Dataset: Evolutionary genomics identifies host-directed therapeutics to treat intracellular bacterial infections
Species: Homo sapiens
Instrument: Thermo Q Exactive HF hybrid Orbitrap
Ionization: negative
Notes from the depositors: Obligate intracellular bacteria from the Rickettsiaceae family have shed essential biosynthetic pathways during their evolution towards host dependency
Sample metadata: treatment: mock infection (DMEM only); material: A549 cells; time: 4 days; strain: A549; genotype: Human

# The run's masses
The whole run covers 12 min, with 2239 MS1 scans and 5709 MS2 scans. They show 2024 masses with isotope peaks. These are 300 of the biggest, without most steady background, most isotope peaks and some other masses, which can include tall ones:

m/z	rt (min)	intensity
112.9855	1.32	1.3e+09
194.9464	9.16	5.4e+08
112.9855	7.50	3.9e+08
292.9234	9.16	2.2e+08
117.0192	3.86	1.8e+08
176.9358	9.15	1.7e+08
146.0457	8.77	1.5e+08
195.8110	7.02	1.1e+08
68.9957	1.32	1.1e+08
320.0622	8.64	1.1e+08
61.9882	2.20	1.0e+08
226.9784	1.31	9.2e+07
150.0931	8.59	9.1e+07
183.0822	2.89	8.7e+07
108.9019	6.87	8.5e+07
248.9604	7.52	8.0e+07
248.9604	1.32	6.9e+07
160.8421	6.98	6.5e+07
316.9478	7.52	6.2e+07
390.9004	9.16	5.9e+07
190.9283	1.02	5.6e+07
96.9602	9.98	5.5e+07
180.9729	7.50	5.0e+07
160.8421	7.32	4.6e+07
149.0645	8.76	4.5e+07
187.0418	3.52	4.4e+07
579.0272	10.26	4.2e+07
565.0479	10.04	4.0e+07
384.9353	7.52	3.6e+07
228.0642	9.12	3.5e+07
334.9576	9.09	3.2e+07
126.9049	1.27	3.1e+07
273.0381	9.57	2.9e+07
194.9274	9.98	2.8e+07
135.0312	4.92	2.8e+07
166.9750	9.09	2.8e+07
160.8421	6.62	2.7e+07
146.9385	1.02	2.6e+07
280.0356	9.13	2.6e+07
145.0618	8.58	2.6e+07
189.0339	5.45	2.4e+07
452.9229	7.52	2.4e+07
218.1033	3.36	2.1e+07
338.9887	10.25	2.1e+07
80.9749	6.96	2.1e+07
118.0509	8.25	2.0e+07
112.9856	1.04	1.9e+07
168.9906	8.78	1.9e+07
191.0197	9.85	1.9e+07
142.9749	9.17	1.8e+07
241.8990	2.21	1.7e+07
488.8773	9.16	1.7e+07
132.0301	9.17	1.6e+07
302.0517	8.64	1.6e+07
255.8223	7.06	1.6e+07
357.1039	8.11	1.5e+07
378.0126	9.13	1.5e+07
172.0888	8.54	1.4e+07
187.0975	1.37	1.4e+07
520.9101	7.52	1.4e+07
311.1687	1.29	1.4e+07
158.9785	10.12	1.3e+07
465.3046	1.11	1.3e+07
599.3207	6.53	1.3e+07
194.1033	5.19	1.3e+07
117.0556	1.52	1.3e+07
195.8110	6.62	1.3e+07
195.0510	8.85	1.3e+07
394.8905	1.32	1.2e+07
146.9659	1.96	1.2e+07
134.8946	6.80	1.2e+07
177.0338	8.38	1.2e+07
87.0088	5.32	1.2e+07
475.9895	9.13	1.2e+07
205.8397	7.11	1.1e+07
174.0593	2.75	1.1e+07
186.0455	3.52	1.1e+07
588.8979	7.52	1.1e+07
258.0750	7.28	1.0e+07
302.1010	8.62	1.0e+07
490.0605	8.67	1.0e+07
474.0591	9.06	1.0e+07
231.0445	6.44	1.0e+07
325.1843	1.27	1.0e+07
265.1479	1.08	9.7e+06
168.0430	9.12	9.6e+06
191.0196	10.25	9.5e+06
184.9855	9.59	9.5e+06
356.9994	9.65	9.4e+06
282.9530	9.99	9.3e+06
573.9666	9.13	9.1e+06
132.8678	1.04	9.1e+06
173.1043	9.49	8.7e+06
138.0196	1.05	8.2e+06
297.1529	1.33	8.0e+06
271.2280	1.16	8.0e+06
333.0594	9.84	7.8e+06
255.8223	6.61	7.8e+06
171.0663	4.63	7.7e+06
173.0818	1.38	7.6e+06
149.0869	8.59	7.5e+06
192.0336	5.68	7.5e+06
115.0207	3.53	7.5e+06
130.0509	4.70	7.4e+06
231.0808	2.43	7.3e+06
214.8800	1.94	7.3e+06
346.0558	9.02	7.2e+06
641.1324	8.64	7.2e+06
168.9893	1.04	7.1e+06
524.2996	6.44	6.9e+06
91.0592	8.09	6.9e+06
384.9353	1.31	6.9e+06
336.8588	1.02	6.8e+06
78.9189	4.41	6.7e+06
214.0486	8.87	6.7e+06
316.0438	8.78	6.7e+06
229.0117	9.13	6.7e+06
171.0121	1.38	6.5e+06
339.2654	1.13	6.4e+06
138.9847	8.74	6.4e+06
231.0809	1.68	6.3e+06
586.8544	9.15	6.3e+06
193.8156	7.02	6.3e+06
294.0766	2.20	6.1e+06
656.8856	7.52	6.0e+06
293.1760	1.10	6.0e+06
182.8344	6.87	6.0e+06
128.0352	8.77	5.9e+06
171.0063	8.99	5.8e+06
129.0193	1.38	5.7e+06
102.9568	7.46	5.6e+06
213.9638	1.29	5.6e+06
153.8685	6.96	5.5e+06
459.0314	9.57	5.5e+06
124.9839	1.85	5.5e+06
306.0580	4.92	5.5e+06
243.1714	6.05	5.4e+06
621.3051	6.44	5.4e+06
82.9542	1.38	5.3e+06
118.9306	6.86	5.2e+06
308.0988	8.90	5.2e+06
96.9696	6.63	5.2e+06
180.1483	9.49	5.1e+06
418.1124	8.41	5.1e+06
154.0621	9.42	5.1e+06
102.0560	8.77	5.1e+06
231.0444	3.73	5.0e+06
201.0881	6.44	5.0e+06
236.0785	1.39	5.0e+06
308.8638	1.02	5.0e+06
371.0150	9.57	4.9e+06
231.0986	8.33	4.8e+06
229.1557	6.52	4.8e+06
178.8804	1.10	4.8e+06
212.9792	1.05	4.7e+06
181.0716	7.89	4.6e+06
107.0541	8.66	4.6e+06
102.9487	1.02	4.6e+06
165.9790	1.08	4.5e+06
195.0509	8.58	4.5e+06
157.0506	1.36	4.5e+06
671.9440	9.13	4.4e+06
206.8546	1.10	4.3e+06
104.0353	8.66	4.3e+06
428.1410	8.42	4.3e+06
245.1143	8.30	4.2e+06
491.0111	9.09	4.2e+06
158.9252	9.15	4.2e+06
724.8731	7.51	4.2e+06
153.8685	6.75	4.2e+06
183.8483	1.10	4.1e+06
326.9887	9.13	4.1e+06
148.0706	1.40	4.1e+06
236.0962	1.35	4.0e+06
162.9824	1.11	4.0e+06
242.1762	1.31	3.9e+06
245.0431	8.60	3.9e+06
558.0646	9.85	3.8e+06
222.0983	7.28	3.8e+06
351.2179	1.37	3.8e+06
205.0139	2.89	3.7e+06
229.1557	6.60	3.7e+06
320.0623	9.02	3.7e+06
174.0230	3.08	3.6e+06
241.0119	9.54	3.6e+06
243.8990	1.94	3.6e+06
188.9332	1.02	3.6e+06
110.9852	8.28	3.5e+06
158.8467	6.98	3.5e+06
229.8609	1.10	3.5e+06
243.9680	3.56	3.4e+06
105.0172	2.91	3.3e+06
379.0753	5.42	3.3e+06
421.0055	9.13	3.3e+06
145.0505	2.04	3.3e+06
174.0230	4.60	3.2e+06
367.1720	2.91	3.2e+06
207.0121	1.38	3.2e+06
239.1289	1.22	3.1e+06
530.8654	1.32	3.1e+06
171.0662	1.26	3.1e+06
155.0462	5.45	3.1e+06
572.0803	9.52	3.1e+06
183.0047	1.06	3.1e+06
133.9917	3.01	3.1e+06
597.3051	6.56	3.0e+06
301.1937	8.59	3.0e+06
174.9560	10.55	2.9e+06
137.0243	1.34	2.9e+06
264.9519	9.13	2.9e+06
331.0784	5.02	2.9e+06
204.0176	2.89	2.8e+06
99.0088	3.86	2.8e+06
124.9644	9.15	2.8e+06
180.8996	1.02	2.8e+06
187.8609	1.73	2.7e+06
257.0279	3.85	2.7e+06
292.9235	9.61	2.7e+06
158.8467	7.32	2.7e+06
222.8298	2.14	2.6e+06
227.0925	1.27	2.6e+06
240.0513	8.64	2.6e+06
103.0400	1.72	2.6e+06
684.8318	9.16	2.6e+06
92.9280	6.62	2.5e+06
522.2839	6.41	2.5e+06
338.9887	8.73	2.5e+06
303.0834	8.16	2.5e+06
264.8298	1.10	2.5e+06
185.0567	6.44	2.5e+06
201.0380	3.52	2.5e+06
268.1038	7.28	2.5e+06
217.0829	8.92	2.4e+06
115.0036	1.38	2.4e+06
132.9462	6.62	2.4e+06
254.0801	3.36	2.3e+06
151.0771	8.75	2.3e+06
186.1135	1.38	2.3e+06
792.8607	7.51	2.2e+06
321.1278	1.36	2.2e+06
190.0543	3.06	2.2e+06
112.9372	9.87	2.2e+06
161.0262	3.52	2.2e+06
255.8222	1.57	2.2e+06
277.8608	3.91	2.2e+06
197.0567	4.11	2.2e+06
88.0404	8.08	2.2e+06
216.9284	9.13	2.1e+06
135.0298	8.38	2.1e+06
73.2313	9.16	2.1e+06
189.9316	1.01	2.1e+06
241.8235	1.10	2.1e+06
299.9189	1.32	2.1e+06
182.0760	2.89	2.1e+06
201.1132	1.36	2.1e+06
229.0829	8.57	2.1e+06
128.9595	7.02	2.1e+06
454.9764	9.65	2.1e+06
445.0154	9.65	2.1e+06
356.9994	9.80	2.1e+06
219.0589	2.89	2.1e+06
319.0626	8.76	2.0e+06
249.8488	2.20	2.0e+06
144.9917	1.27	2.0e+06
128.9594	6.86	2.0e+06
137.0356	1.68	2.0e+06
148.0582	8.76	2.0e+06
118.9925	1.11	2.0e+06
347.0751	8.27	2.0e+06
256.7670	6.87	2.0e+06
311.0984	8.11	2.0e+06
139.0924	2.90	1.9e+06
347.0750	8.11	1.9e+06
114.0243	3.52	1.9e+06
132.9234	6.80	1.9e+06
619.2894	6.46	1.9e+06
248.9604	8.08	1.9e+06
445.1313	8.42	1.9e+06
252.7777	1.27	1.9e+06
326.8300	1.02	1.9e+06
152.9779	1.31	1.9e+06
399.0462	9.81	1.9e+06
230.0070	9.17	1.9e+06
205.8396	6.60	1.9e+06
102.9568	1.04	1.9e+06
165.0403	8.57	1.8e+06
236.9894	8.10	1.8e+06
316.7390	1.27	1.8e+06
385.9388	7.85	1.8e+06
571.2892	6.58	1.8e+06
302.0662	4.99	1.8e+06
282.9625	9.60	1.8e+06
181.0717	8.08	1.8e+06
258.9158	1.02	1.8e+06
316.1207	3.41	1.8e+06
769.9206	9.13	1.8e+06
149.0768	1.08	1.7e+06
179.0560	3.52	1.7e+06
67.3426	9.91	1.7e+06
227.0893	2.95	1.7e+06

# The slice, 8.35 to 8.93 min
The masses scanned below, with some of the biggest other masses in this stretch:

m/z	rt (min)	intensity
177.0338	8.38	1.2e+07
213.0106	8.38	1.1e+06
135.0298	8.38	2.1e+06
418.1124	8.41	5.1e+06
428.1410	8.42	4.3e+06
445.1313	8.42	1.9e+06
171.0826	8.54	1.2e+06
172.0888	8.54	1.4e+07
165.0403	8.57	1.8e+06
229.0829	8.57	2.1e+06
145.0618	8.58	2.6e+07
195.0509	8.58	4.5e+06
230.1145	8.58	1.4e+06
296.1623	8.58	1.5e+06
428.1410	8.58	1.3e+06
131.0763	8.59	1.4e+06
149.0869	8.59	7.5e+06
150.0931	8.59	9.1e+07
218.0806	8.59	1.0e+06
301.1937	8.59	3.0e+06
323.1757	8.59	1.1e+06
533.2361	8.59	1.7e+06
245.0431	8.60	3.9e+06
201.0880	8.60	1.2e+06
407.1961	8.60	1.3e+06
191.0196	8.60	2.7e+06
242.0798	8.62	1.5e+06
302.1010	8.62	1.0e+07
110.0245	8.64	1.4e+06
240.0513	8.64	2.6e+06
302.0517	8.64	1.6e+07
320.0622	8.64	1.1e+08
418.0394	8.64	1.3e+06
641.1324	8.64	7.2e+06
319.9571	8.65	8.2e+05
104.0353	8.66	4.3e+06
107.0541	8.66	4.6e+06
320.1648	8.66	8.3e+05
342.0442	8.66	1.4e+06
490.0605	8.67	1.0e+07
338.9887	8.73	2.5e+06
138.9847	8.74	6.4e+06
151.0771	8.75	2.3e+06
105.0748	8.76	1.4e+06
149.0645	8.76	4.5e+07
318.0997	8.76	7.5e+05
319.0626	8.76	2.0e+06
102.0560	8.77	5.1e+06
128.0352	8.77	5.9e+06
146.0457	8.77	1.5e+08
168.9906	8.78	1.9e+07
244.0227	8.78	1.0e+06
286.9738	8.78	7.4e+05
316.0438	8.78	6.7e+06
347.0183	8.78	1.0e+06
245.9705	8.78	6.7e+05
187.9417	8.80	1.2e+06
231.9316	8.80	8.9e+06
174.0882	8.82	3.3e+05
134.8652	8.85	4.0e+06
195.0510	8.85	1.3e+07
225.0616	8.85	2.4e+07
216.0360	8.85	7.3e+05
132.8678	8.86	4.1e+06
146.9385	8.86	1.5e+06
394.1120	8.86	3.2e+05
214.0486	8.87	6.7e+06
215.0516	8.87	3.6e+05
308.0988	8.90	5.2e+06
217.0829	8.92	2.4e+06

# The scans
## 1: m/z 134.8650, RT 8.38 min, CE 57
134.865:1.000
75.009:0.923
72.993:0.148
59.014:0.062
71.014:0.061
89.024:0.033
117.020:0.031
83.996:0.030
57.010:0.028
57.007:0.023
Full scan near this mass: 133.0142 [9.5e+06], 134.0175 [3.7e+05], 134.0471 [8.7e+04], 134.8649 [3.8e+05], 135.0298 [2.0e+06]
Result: Unknown. The spectrum may be mixed.

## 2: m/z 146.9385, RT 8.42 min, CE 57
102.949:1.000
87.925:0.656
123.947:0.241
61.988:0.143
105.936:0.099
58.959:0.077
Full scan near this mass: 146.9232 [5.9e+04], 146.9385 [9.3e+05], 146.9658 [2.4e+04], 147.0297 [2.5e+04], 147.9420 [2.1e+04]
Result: Likely inorganic or metal-containing ion. Estimated probability 0.80.

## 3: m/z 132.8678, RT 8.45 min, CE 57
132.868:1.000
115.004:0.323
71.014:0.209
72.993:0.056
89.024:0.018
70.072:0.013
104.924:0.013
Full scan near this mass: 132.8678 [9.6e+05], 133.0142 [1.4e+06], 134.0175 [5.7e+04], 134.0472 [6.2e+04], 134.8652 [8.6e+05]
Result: No annotation. The spectrum may be mixed.

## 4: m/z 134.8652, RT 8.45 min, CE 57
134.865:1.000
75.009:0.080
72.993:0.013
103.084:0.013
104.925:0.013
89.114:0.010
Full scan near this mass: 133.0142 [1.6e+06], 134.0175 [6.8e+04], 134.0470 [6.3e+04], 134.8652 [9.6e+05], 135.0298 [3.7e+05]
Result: No confident match or formula.

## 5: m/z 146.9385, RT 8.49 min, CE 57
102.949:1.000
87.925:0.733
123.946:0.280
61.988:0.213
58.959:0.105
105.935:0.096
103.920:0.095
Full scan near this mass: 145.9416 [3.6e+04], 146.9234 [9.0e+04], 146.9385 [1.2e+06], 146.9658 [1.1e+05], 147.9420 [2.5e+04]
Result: Likely inorganic or metal-containing ion. Estimated probability 0.80.

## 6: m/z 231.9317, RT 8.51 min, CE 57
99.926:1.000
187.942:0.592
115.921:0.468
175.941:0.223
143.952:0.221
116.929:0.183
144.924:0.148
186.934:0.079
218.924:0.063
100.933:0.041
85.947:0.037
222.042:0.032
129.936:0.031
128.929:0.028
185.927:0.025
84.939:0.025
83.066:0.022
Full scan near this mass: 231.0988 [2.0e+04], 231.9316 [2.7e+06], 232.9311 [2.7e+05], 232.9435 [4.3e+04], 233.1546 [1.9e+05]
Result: Likely inorganic or metal-containing ion. Estimated probability 0.80.

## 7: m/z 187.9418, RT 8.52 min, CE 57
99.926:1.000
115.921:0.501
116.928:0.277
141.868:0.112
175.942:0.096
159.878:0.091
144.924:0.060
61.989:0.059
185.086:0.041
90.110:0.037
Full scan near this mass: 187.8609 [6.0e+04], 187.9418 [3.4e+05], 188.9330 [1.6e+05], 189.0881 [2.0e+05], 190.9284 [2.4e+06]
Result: Likely inorganic or metal-containing ion. Estimated probability 0.80.

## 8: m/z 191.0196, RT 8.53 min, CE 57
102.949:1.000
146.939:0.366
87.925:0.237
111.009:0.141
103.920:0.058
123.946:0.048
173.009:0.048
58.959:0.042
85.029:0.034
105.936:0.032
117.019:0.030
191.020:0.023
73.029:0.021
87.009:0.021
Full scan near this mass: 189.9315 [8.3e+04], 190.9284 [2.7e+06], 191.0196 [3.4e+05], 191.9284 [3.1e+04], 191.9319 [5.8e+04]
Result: Composition C6H7O7-; not identified further. Some main peaks are unassigned, so the spectrum may be mixed. The spectrum may be mixed.

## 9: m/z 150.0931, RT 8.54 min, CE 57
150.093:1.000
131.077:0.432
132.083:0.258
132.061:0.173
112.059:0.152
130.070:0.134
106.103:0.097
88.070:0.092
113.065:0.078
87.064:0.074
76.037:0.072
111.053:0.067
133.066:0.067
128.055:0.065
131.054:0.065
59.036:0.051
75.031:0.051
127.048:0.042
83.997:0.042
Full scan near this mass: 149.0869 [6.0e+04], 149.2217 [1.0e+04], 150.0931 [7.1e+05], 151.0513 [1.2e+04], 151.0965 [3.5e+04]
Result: Neutral losses: H2O to 132.083, CO2 to 106.103.

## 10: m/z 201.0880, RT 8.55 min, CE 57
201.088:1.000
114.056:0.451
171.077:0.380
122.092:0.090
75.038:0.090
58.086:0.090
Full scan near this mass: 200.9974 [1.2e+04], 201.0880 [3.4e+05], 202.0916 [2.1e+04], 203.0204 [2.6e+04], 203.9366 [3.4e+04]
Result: Ion C8H13N2O4-, likely [M-H]- of C8H14N2O4; structure open. Estimated probability 0.89.
Structure candidates for C8H14N2O4 [M-H]-, most likely first: Ser-Pro, NC(CO)C(=O)N1CCCC1C(=O)O: 0.41; O=C(O)C1CCCN1C(=O)CNCO (in silico): 0.04; something else: 0.55
Fragment ions: 114.056 C5H8NO2-; 171.077 C7H11N2O3-; 201.088 C8H13N2O4- (precursor)

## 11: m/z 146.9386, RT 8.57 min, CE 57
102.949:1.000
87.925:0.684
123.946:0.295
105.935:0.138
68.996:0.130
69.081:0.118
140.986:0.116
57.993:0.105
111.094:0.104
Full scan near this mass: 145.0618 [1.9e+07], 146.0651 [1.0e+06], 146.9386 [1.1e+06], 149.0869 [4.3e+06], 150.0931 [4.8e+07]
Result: Likely inorganic or metal-containing ion. Estimated probability 0.80.

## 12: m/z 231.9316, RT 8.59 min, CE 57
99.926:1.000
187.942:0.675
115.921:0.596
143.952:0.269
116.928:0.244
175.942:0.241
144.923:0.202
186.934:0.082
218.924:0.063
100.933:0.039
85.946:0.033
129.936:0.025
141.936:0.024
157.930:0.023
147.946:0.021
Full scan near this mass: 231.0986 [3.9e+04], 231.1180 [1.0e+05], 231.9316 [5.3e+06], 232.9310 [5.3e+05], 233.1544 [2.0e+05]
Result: Likely inorganic or metal-containing ion. Estimated probability 0.80.

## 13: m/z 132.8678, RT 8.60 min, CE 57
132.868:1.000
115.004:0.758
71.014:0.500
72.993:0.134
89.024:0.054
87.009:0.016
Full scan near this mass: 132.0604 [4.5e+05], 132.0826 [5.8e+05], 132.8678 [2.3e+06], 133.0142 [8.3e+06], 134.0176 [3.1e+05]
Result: No confident match or formula. The spectrum may be mixed.

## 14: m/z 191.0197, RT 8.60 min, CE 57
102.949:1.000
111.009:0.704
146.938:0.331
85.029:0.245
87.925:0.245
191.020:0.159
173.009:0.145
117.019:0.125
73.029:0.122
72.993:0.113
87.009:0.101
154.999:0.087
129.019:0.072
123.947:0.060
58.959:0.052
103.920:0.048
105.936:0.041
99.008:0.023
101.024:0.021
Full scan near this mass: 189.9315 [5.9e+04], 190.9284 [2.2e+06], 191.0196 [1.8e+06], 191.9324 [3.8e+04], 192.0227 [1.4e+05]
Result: Ion C6H7O7-, likely [M-H]- of C6H8O7; structure open. The spectrum may be mixed.

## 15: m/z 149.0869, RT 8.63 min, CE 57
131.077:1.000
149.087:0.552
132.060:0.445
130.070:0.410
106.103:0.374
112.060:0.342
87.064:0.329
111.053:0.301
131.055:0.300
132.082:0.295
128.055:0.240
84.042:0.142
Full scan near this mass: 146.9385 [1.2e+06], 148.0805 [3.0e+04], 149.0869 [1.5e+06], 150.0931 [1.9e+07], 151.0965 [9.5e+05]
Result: Neutral losses: NH3 to 132.060, H2O to 131.077.

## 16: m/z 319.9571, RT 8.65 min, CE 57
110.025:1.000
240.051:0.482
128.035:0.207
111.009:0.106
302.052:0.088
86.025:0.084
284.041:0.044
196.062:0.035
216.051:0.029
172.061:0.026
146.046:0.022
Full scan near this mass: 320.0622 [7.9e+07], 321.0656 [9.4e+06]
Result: Unassigned. The spectrum may be mixed.

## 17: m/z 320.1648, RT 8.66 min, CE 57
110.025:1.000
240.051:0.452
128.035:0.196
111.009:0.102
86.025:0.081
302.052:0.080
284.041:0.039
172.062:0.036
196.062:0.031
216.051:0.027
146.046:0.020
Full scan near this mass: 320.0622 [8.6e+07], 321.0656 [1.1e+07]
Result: Unassigned. The spectrum may be mixed.

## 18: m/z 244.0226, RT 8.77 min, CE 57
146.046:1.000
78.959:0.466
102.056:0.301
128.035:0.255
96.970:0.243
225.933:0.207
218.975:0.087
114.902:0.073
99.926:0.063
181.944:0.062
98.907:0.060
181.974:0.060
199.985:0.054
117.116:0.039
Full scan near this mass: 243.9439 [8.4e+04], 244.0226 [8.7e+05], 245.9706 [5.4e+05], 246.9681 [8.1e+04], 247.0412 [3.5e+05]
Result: Best ion formula, uncertain: C5H11NO8P-. Estimated probability 0.72.
Fragment ions: 78.959 O3P-; 96.970 H2O4P-; 102.056 C4H8NO2-; 128.035 C5H6NO3-; 146.046 C5H8NO4-

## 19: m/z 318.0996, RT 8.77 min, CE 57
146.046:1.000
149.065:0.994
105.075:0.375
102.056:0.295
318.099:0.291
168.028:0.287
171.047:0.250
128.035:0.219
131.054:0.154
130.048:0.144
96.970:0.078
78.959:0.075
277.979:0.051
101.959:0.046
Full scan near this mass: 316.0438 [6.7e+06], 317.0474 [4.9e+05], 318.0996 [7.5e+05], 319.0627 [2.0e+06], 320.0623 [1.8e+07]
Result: No annotation.

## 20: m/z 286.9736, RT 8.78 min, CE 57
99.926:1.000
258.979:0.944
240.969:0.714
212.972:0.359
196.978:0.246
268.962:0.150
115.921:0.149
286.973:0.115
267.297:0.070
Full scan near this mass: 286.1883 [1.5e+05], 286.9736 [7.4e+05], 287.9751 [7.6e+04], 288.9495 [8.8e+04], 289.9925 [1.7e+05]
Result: Likely inorganic or metal-containing ion. Estimated probability 0.80.

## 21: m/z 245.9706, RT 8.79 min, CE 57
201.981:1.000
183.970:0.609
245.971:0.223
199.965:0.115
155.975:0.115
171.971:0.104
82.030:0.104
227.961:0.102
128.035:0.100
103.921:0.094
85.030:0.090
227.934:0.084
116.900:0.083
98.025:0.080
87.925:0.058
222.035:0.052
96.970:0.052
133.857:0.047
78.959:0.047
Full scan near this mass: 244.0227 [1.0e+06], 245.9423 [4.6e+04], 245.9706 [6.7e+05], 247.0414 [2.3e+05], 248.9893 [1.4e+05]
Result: Likely inorganic or metal-containing ion. Estimated probability 0.80.

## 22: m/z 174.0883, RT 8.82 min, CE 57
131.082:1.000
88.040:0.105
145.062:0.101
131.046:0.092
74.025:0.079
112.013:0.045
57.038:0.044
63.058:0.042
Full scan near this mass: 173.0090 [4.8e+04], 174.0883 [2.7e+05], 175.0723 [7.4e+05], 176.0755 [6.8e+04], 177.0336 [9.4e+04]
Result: [M-H]- of C6H13N3O3, probably Citrulline, NC(=O)NCCCC(N)C(=O)O. Estimated probability 0.72. Class: Carboxylic acids and derivatives.
Structure candidates for C6H13N3O3 [M-H]-, most likely first: Citrulline, NC(=O)NCCCC(N)C(=O)O: 0.72; something else: 0.28
Fragment ions: 74.025 C2H4NO2- glycinate; 88.040 C3H6NO2-; 131.046 C4H7N2O3-; 131.082 C5H11N2O2-; 145.062 C5H9N2O3-

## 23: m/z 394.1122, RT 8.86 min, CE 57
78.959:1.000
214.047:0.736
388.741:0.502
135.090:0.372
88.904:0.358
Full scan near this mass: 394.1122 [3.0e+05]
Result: Best ion formula, uncertain: C11H25NO12P-. Estimated probability 0.78.
Fragment ions: 78.959 O3P-; 214.047 C9H10O6-•

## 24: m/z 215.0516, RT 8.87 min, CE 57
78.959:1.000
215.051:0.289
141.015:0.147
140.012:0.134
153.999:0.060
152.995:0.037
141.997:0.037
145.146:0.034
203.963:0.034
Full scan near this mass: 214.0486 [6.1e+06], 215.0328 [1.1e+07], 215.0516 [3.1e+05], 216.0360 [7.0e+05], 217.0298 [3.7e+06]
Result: Best ion formula, uncertain: C5H13NO6P-. The selected precursor is its M+1 isotope peak. Estimated probability 0.83. The spectrum may be mixed.

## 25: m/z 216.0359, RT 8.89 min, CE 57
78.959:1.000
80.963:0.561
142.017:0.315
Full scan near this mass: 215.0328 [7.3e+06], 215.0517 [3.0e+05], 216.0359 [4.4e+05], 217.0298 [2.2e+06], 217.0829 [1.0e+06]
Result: Best ion formula, uncertain: C5H12O7P-. The selected precursor is its M+1 isotope peak. Estimated probability 0.84.

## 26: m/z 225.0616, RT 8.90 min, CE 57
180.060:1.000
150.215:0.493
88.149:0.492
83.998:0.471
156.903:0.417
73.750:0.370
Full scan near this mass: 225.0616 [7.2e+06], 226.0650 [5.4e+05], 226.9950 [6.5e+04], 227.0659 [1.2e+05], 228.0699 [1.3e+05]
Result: Best ion formula, uncertain: C7H13O8-. Some main peaks are unassigned, so the spectrum may be mixed.

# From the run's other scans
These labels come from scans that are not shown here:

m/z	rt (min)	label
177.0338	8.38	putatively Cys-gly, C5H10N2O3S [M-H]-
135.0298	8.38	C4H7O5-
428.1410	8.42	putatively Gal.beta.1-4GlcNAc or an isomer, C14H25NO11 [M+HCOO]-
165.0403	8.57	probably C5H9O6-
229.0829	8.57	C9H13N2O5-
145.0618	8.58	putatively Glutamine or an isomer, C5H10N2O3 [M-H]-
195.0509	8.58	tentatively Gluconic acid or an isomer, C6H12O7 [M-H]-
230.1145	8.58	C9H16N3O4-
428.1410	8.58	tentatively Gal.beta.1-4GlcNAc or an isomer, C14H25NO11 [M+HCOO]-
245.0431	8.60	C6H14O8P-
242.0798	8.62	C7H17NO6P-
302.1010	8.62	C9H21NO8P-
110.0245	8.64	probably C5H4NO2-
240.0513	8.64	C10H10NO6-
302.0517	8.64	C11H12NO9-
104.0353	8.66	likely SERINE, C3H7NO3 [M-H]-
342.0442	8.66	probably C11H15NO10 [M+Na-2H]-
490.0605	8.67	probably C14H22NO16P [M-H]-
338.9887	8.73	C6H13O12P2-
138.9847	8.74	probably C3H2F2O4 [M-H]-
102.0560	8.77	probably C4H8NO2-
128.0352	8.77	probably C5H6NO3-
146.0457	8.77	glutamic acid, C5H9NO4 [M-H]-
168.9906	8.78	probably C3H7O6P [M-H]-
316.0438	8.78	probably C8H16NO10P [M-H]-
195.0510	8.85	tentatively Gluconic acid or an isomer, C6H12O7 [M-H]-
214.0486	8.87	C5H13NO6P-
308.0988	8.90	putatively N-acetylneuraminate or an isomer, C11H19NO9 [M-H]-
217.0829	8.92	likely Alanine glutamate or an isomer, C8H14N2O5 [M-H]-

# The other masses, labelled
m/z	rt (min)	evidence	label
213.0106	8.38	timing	probably [M+Cl]- of the molecule that gives 177.0338 (putatively Cys-gly)
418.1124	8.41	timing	probably [M+Cl]- of the molecule that gives 428.1410 (putatively Gal.beta.1-4GlcNAc or an isomer)
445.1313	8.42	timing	probably [M+NO3]- of the molecule that gives 428.1410 (putatively Gal.beta.1-4GlcNAc or an isomer)
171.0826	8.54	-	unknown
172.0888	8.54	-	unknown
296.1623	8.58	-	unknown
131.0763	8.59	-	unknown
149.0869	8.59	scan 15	unknown
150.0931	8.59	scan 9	unknown
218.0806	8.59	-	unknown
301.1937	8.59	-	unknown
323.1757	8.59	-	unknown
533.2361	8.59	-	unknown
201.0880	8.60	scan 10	probably C8H14N2O4 [M-H]-
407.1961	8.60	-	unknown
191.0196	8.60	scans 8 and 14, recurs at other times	probably C6H8O7 [M-H]- (the spectrum may be mixed) (perhaps background, or a peak's tail)
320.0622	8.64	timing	probably [M-H]- of the molecule that gives 342.0442 (C11H15NO10)
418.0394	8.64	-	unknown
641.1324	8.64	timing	probably [2M-H]- of the molecule that gives 342.0442 (C11H15NO10)
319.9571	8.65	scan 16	unknown
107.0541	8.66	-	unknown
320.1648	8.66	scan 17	unknown
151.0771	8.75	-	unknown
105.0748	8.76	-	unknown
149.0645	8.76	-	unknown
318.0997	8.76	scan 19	unknown
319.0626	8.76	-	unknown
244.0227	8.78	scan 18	tentatively C5H11NO8P-
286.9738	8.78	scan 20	probably an inorganic or metal-containing ion
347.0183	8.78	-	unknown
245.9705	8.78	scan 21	probably an inorganic or metal-containing ion
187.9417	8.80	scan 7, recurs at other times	probably an inorganic or metal-containing ion (perhaps background, or a peak's tail)
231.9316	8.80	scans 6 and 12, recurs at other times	probably an inorganic or metal-containing ion (perhaps background, or a peak's tail)
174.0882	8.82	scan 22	likely Citrulline, C6H13N3O3 [M-H]-
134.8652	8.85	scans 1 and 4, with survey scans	probably an isotope peak of 132.8678
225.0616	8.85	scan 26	tentatively C7H13O8- (the spectrum may be mixed)
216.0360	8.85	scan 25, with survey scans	probably an isotope peak of 215.0328
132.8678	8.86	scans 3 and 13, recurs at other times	unknown (perhaps background, or a peak's tail)
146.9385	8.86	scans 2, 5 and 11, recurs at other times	probably an inorganic or metal-containing ion (perhaps background, or a peak's tail)
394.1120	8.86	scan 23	tentatively C11H25NO12P-
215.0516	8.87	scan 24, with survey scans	probably an isotope peak of 214.0486

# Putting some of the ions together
- At 8.38 min, 2 masses probably come from one molecule, putatively Cys-gly (C5H10N2O3S): 177.0338 [M-H]- and 213.0106 [M+Cl]-.
- At 8.42 min, 3 masses probably come from one molecule, putatively Gal.beta.1-4GlcNAc or an isomer (C14H25NO11): 428.1410 [M+HCOO]-, 418.1124 [M+Cl]- and 445.1313 [M+NO3]-.
- At 8.66 min, 3 masses probably come from one molecule, C11H15NO10: 342.0442 [M+Na-2H]-, 320.0622 [M-H]- and 641.1324 [2M-H]-.